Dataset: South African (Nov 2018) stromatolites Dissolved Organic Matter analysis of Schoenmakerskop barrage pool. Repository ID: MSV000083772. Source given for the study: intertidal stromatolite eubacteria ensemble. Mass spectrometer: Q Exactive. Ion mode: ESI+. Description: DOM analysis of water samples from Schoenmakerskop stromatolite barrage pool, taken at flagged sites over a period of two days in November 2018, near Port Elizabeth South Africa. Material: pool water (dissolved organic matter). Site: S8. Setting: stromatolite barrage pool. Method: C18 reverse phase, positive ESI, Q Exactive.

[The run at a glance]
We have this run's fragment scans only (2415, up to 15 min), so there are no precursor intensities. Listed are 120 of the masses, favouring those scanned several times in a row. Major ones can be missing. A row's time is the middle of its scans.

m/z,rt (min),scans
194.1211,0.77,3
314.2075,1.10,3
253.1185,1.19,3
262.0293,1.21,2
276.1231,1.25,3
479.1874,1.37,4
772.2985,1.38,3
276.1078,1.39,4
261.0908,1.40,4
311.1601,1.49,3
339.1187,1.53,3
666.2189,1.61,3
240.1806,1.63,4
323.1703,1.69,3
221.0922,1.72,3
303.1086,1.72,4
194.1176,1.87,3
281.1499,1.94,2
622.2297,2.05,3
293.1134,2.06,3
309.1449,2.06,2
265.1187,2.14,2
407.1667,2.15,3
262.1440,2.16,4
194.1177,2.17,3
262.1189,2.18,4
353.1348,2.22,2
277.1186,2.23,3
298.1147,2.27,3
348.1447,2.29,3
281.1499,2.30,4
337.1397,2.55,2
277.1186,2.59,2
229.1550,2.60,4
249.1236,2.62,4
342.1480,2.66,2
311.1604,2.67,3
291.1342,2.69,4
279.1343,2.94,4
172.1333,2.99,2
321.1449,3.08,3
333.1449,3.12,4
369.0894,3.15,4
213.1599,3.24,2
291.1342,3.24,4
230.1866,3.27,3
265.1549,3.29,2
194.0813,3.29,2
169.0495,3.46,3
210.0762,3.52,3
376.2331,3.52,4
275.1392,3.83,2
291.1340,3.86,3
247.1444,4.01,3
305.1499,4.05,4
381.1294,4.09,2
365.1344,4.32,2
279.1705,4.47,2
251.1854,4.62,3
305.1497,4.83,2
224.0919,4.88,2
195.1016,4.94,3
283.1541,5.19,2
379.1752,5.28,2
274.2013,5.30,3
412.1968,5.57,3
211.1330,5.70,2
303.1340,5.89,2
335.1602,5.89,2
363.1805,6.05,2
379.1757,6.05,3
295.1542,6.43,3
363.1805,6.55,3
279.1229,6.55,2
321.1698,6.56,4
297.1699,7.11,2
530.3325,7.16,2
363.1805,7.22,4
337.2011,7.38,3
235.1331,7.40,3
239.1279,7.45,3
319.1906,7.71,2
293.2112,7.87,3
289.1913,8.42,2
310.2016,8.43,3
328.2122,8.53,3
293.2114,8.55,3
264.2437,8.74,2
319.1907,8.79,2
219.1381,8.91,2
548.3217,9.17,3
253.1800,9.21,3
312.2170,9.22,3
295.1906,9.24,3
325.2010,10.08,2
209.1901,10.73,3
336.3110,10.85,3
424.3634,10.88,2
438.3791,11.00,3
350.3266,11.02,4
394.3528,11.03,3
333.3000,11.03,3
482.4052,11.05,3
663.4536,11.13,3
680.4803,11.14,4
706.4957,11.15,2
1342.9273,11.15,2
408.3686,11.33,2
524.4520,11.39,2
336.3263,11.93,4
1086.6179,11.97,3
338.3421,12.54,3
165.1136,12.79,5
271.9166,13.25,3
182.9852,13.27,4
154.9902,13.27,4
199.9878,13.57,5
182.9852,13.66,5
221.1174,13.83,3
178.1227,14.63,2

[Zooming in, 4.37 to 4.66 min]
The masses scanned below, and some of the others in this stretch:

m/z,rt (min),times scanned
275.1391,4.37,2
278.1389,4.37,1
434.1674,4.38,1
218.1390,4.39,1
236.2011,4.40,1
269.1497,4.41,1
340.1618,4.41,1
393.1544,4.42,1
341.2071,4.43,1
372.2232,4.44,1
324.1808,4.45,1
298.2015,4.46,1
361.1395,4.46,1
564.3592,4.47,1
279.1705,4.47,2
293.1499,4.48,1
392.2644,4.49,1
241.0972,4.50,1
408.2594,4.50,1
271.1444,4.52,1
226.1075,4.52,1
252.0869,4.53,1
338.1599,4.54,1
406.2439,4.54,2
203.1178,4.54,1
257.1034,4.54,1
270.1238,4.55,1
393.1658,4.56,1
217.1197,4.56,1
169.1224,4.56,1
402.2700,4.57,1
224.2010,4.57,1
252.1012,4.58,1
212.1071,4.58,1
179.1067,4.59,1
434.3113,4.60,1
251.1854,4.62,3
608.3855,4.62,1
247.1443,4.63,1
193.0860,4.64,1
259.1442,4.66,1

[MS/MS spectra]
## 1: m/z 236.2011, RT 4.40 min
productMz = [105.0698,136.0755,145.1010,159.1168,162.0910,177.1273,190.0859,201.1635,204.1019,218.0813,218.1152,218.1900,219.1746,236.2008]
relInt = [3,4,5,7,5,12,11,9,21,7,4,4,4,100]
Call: Ion formula probably C15H26NO+.

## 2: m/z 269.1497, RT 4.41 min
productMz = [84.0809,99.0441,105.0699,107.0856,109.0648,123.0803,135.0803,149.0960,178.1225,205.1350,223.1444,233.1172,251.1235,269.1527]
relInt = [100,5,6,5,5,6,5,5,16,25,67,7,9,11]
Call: C13H21N2O4+; most likely C13H20N2O4 as [M+H]+. No structure assigned. Confidence 0.91.
Candidates for C13H20N2O4 [M+H]+, with the chance of each: C#CC1CCOC1C(=O)NCCCCC(N)C(=O)O, p=0.10; not listed, p=0.90
Assigned peaks: 84.0809 C5H10N+; 99.0441 C5H7O2+; 105.0699 C8H9+; 107.0856 C8H11+; 109.0648 C7H9O+; 123.0803 C8H11O+; 135.0803 C9H11O+; 149.0960 C10H13O+; 178.1225 C11H16NO+; 223.1444 C12H19N2O2+; 269.1527 C13H21N2O4+ (precursor)

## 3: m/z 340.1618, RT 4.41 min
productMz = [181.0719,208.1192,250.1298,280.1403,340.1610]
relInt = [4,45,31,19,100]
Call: Mass differences fit C2H4O2 to 280.1403, C5H8O4 to 208.1192.

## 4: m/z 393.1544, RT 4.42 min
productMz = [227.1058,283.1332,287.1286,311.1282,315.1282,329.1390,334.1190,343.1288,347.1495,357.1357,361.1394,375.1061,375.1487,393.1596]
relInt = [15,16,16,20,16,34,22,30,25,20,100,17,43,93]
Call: Mass differences fit CH2O2 to 347.1495, CH2O2 + H2O to 329.1390.

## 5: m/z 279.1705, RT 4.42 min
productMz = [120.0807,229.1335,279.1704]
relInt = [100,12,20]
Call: Tentatively H-Phe-Leu-OH, CC(C)CC(NC(=O)C(N)Cc1ccccc1)C(=O)O or a related isomer (C15H22N2O3, [M+H]+). Confidence 0.53.
Assigned peaks: 120.0807 C8H10N+; 229.1335 C14H17N2O+; 279.1704 C15H23N2O3+ (precursor)

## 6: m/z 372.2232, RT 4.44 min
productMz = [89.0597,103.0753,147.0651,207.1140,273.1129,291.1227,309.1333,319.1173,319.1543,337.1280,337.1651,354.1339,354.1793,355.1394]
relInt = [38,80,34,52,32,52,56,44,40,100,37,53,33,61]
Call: Ion formula probably C15H34NO9+. This scan alone may not settle the call.

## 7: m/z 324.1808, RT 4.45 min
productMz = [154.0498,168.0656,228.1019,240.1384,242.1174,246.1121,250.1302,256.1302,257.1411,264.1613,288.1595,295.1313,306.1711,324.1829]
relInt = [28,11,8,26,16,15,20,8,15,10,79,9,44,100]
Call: Mass differences fit H2O to 306.1711, 2 H2O to 288.1595. By mass alone: 168.0656 C8H10NO3+, 154.0498 C7H8NO3+.

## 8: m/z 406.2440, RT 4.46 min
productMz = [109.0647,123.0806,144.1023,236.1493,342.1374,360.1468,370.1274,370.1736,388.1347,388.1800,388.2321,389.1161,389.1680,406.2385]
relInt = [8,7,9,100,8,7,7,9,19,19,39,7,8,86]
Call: Mass differences fit H2O to 388.2321. Tentative formulas, best first: C19H36NO8+, score 0.92. Top candidate: [M+H]+ of C19H35NO8. If C19H36NO8+: fragments: 388.2321 C19H34NO7+, 236.1493 C10H22NO5+, 144.1023 C7H14NO2+, 123.0806 C8H11O+, 109.0647 C7H9O+.

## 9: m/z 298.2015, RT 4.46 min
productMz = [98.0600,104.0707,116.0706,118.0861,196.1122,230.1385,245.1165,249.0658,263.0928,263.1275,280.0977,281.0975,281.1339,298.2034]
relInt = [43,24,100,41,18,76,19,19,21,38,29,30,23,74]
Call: C16H28NO4+; most likely C16H27NO4 as [M+H]+. No structure assigned. Confidence 0.75.
Assigned peaks: 98.0600 C5H8NO+; 104.0707 C4H10NO2+; 116.0706 C5H10NO2+; 118.0861 C5H12NO2+; 196.1122 C14H14N+; 230.1385 C11H20NO4+; 298.2034 C16H28NO4+ (precursor)

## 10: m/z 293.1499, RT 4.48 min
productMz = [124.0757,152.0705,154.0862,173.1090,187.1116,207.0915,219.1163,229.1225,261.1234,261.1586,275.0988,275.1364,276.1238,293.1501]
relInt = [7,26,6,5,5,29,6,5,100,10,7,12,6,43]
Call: C15H21N2O4+; most likely C15H20N2O4 as [M+H]+. No structure assigned. This scan alone may not settle the call. Confidence 0.72.
Assigned peaks: 124.0757 C7H10NO+; 152.0705 C8H10NO2+; 154.0862 C8H12NO2+; 187.1116 C13H15O+; 207.0915 C14H11N2+; 261.1234 C14H17N2O3+; 276.1238 C15H18NO4+; 293.1501 C15H21N2O4+ (precursor)

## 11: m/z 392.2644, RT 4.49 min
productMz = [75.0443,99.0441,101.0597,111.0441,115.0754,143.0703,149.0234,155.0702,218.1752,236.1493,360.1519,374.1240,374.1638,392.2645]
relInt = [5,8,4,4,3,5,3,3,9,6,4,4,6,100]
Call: Ion formula probably C19H38NO7+. This spectrum alone may not be enough to confirm it. Confidence 0.66.
Assigned peaks: 75.0443 C3H7O2+; 99.0441 C5H7O2+; 101.0597 C5H9O2+; 111.0441 C6H7O2+; 115.0754 C6H11O2+; 143.0703 C7H11O3+; 149.0234 C8H5O3+; 155.0702 C8H11O3+; 218.1752 C11H24NO3+; 236.1493 C10H22NO5+; 392.2645 C19H38NO7+ (precursor)

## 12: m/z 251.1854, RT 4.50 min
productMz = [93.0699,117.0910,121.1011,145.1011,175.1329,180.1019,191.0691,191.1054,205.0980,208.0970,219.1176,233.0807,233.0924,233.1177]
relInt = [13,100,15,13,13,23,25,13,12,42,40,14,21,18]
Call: Ion formula probably C12H27O5+.

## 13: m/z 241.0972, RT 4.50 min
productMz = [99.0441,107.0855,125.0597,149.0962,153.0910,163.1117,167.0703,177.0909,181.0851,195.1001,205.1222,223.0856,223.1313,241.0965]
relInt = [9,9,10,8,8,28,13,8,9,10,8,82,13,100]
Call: Tentatively O=C(O)CCc1nccc2c1[nH]c1ccccc12 or a related isomer (C14H12N2O2, [M+H]+). Confidence 0.56.
Candidates for C14H12N2O2 [M+H]+, with the chance of each: O=C(O)CCc1nccc2c1[nH]c1ccccc12, p=0.10; not listed, p=0.90
Assigned peaks: 99.0441 C5H7O2+; 125.0597 C7H9O2+; 223.0856 C14H11N2O+; 241.0965 C14H13N2O2+ (precursor)

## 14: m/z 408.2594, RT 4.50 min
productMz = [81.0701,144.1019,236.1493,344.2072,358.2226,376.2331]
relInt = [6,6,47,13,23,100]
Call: Ion formula probably C19H38NO8+. Confidence 0.69.
Assigned peaks: 81.0701 C6H9+; 144.1019 C7H14NO2+; 236.1493 C10H22NO5+; 344.2072 C17H30NO6+; 358.2226 C18H32NO6+; 376.2331 C18H34NO7+

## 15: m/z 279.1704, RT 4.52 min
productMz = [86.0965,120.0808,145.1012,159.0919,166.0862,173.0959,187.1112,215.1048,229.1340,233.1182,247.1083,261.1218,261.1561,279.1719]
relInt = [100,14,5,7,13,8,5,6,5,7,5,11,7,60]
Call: Tentative formulas, best first: C15H23N2O3+, score 0.89. Top candidate: [M+H]+ of C15H22N2O3. If C15H23N2O3+: fragments: 229.1340 C14H17N2O+, 187.1112 C13H15O+, 173.0959 C12H13O+, 166.0862 C9H12NO2+, 159.0919 C10H11N2+, 145.1012 C11H13+, 120.0808 C8H10N+, 86.0965 C5H12N+. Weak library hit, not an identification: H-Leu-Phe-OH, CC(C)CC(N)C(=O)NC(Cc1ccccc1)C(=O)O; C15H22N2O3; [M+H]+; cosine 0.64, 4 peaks.

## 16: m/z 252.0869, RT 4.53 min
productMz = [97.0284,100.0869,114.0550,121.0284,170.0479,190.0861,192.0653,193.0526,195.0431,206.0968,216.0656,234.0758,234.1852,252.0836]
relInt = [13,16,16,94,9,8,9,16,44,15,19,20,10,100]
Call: Mass differences fit H2O to 234.0758, 2 H2O to 216.0656. By mass alone: 114.0550 C5H8NO2+, 100.0869 C4H10N3+, 97.0284 C5H5O2+.

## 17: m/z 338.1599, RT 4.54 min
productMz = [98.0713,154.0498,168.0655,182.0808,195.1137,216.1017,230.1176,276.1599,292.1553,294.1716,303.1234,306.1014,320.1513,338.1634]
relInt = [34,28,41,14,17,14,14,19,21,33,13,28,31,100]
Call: Mass differences fit H2O + NH3 to 303.1234, CH2O2 to 292.1553. By mass alone: 168.0655 C8H10NO3+, 154.0498 C7H8NO3+, 98.0713 C4H8N3+.

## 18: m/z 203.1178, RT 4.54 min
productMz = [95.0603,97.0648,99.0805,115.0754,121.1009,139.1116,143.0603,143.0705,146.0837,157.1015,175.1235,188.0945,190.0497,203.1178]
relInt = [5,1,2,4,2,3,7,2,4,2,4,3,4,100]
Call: Ion formula probably C12H15N2O+. This scan alone may not settle the call. Confidence 0.77.
Assigned peaks: 95.0603 C5H7N2+; 99.0805 C6H11O+; 143.0603 C9H7N2+; 146.0837 C9H10N2+•; 175.1235 C11H15N2+; 188.0945 C11H12N2O+•; 203.1178 C12H15N2O+ (precursor)

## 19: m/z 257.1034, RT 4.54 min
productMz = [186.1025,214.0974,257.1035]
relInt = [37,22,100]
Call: [M+H]+ of C13H12N4O2, probably Lumiflavin, Cc1cc2nc3c(O)nc(=O)nc-3n(C)c2cc1C. Confidence 0.81.
Candidates for C13H12N4O2 [M+H]+, with the chance of each: Lumiflavin, Cc1cc2nc3c(O)nc(=O)nc-3n(C)c2cc1C, p=0.81; not listed, p=0.19
Assigned peaks: 186.1025 C11H12N3+; 214.0974 C12H12N3O+; 257.1035 C13H13N4O2+ (precursor)

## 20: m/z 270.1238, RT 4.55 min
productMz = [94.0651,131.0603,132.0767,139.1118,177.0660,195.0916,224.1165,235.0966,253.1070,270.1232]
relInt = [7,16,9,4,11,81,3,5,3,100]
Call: [M+H]+ of C15H15N3O2; best candidate, uncertain: 2-(dianilinomethylideneamino)acetic acid, O=C(O)CN=C(Nc1ccccc1)Nc1ccccc1. Confidence 0.64.
Candidates for C15H15N3O2 [M+H]+, with the chance of each: 2-(dianilinomethylideneamino)acetic acid, O=C(O)CN=C(Nc1ccccc1)Nc1ccccc1, p=0.64; not listed, p=0.36
Assigned peaks: 94.0651 C6H8N+; 131.0603 C8H7N2+; 132.0767 C4H10N3O2+; 177.0660 C9H9N2O2+; 195.0916 C13H11N2+; 270.1232 C15H16N3O2+ (precursor)

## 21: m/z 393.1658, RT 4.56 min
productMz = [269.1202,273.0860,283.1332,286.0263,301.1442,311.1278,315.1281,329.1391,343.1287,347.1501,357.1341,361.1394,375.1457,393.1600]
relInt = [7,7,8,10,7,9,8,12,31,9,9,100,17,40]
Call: Ion formula probably C19H25N2O7+. Another ion of the same compound would help confirm this. Confidence 0.55.
Assigned peaks: 273.0860 C14H13N2O4+; 283.1332 C18H19O3+; 301.1442 C18H21O4+; 343.1287 C18H19N2O5+; 361.1394 C18H21N2O6+

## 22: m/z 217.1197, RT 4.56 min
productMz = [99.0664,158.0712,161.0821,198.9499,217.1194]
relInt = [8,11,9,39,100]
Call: Composition C10H13N6+; not identified further.

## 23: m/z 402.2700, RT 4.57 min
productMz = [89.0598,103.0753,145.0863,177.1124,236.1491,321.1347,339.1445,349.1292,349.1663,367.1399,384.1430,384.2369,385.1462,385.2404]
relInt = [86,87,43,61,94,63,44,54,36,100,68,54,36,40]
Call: Composition C17H40NO9+; not identified further. This scan alone may not settle the call.

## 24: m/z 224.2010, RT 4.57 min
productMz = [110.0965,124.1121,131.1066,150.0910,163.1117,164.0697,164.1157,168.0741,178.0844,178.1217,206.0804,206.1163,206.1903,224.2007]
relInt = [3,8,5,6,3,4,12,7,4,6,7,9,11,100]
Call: C14H26NO+; most likely C14H25NO as [M+H]+. No structure assigned.

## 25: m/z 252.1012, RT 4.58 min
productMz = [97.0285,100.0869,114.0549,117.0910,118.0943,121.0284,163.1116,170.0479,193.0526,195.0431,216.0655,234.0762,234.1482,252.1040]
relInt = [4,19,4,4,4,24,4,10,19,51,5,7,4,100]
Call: Tentative formulas, best first: C8H18N3O4S+, score 0.72. Top candidate: [M+H]+ of C8H17N3O4S. If C8H18N3O4S+: peaks explained: 195.0431 C5H11N2O4S+, 193.0526 C7H13O4S+, 170.0479 C4H12NO4S+, 121.0284 C7H5O2+, 117.0910 C6H13O2+, 114.0549 C5H8NO2+, 100.0869 C4H10N3+, 97.0285 C5H5O2+.

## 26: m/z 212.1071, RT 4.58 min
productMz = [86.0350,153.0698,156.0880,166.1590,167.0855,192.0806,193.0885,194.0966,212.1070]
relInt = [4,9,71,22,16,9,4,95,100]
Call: C14H14NO+; most likely C14H13NO as [M+H]+. No structure assigned. Confidence 0.74.
Candidates for C14H13NO [M+H]+, with the chance of each: 2-amino-1-(4-phenylphenyl)ethanone, NCC(=O)c1ccc(-c2ccccc2)cc1, p=0.23; not listed, p=0.77
Assigned peaks: 153.0698 C12H9+; 167.0855 C13H11+; 194.0966 C14H12N+; 212.1070 C14H14NO+ (precursor)

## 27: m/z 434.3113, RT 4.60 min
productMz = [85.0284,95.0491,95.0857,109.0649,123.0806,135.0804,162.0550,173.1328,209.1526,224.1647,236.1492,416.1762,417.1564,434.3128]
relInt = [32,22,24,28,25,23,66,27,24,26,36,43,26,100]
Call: C22H44NO7+; most likely C22H43NO7 as [M+H]+. No structure assigned. This scan alone may not settle the call. Confidence 0.71.
Candidates for C22H43NO7 [M+H]+, with the chance of each: CCC1OC(=O)C(C)C(O)C(C)C(O)C(C)(O)CC(C)CN(C)C(C)C(O)C1(C)O, p=0.12; CCC1OC(=O)C(C)C(O)C(C)C(O)C(C)(O)CC(C)CNC(C)C(OC)C1(C)O, p=0.03; not listed, p=0.85
Assigned peaks: 85.0284 C4H5O2+; 95.0491 C6H7O+; 95.0857 C7H11+; 109.0649 C7H9O+; 123.0806 C8H11O+; 135.0804 C9H11O+; 162.0550 C9H8NO2+; 173.1328 C13H17+; 209.1526 C13H21O2+; 224.1647 C13H22NO2+; 236.1492 C10H22NO5+; 434.3128 C22H44NO7+ (precursor)

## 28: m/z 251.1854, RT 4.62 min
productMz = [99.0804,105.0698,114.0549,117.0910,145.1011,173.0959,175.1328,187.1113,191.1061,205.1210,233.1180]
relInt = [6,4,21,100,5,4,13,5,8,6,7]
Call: By mass alone: 117.0910 C6H13O2+.

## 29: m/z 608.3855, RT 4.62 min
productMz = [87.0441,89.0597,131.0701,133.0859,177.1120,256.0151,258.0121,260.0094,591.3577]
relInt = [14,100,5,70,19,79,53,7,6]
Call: [M+NH4]+ of C26H54O14; probably HO-PEG13-OH, OCCOCCOCCOCCOCCOCCOCCOCCOCCOCCOCCOCCOCCO or a near isomer. Confidence 0.84.
Candidates for C26H54O14 [M+NH4]+, with the chance of each: HO-PEG13-OH, OCCOCCOCCOCCOCCOCCOCCOCCOCCOCCOCCOCCOCCO, p=0.46; not listed, p=0.54
Assigned peaks: 87.0441 C4H7O2+; 89.0597 C4H9O2+; 131.0701 C6H11O3+; 177.1120 C8H17O4+; 591.3577 C26H55O14+

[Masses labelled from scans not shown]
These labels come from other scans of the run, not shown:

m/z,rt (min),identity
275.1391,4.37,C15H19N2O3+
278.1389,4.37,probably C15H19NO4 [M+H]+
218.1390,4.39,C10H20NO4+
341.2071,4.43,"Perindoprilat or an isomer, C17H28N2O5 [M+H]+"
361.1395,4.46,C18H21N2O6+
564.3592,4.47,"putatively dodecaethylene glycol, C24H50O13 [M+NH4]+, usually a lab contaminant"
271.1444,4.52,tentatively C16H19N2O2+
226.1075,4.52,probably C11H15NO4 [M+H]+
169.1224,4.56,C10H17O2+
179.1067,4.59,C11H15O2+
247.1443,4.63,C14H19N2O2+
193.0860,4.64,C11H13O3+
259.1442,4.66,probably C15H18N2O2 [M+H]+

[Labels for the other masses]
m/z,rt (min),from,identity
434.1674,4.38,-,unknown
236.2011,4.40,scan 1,tentatively C15H26NO+
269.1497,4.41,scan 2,probably C13H20N2O4 [M+H]+
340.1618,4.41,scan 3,unknown
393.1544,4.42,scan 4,unknown
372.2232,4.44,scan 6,tentatively C15H34NO9+
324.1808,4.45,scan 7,unknown
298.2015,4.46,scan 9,probably C16H27NO4 [M+H]+
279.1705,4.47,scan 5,"tentatively H-Phe-Leu-OH or an isomer, C15H22N2O3 [M+H]+"
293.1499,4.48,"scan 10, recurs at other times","probably C15H20N2O4 [M+H]+ (perhaps background, or a peak's tail)"
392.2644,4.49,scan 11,tentatively C19H38NO7+
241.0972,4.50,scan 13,"tentatively O=C(O)CCc1nccc2c1[nH]c1ccccc12 or an isomer, C14H12N2O2 [M+H]+"
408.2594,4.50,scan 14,tentatively C19H38NO8+
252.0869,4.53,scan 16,unknown
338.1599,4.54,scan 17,unknown
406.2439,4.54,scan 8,unknown
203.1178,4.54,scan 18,tentatively C12H15N2O+
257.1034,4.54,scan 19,"likely Lumiflavin, C13H12N4O2 [M+H]+"
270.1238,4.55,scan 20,"tentatively 2-(dianilinomethylideneamino)acetic acid, C15H15N3O2 [M+H]+"
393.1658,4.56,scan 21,tentatively C19H25N2O7+
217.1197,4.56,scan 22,probably C10H13N6+
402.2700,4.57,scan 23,probably C17H40NO9+
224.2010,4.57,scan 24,probably C14H25NO [M+H]+
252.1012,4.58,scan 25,unknown
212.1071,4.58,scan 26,probably C14H13NO [M+H]+
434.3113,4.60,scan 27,probably C22H43NO7 [M+H]+
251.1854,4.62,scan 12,tentatively C12H27O5+
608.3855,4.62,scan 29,"likely HO-PEG13-OH or an isomer, C26H54O14 [M+NH4]+, usually a lab contaminant"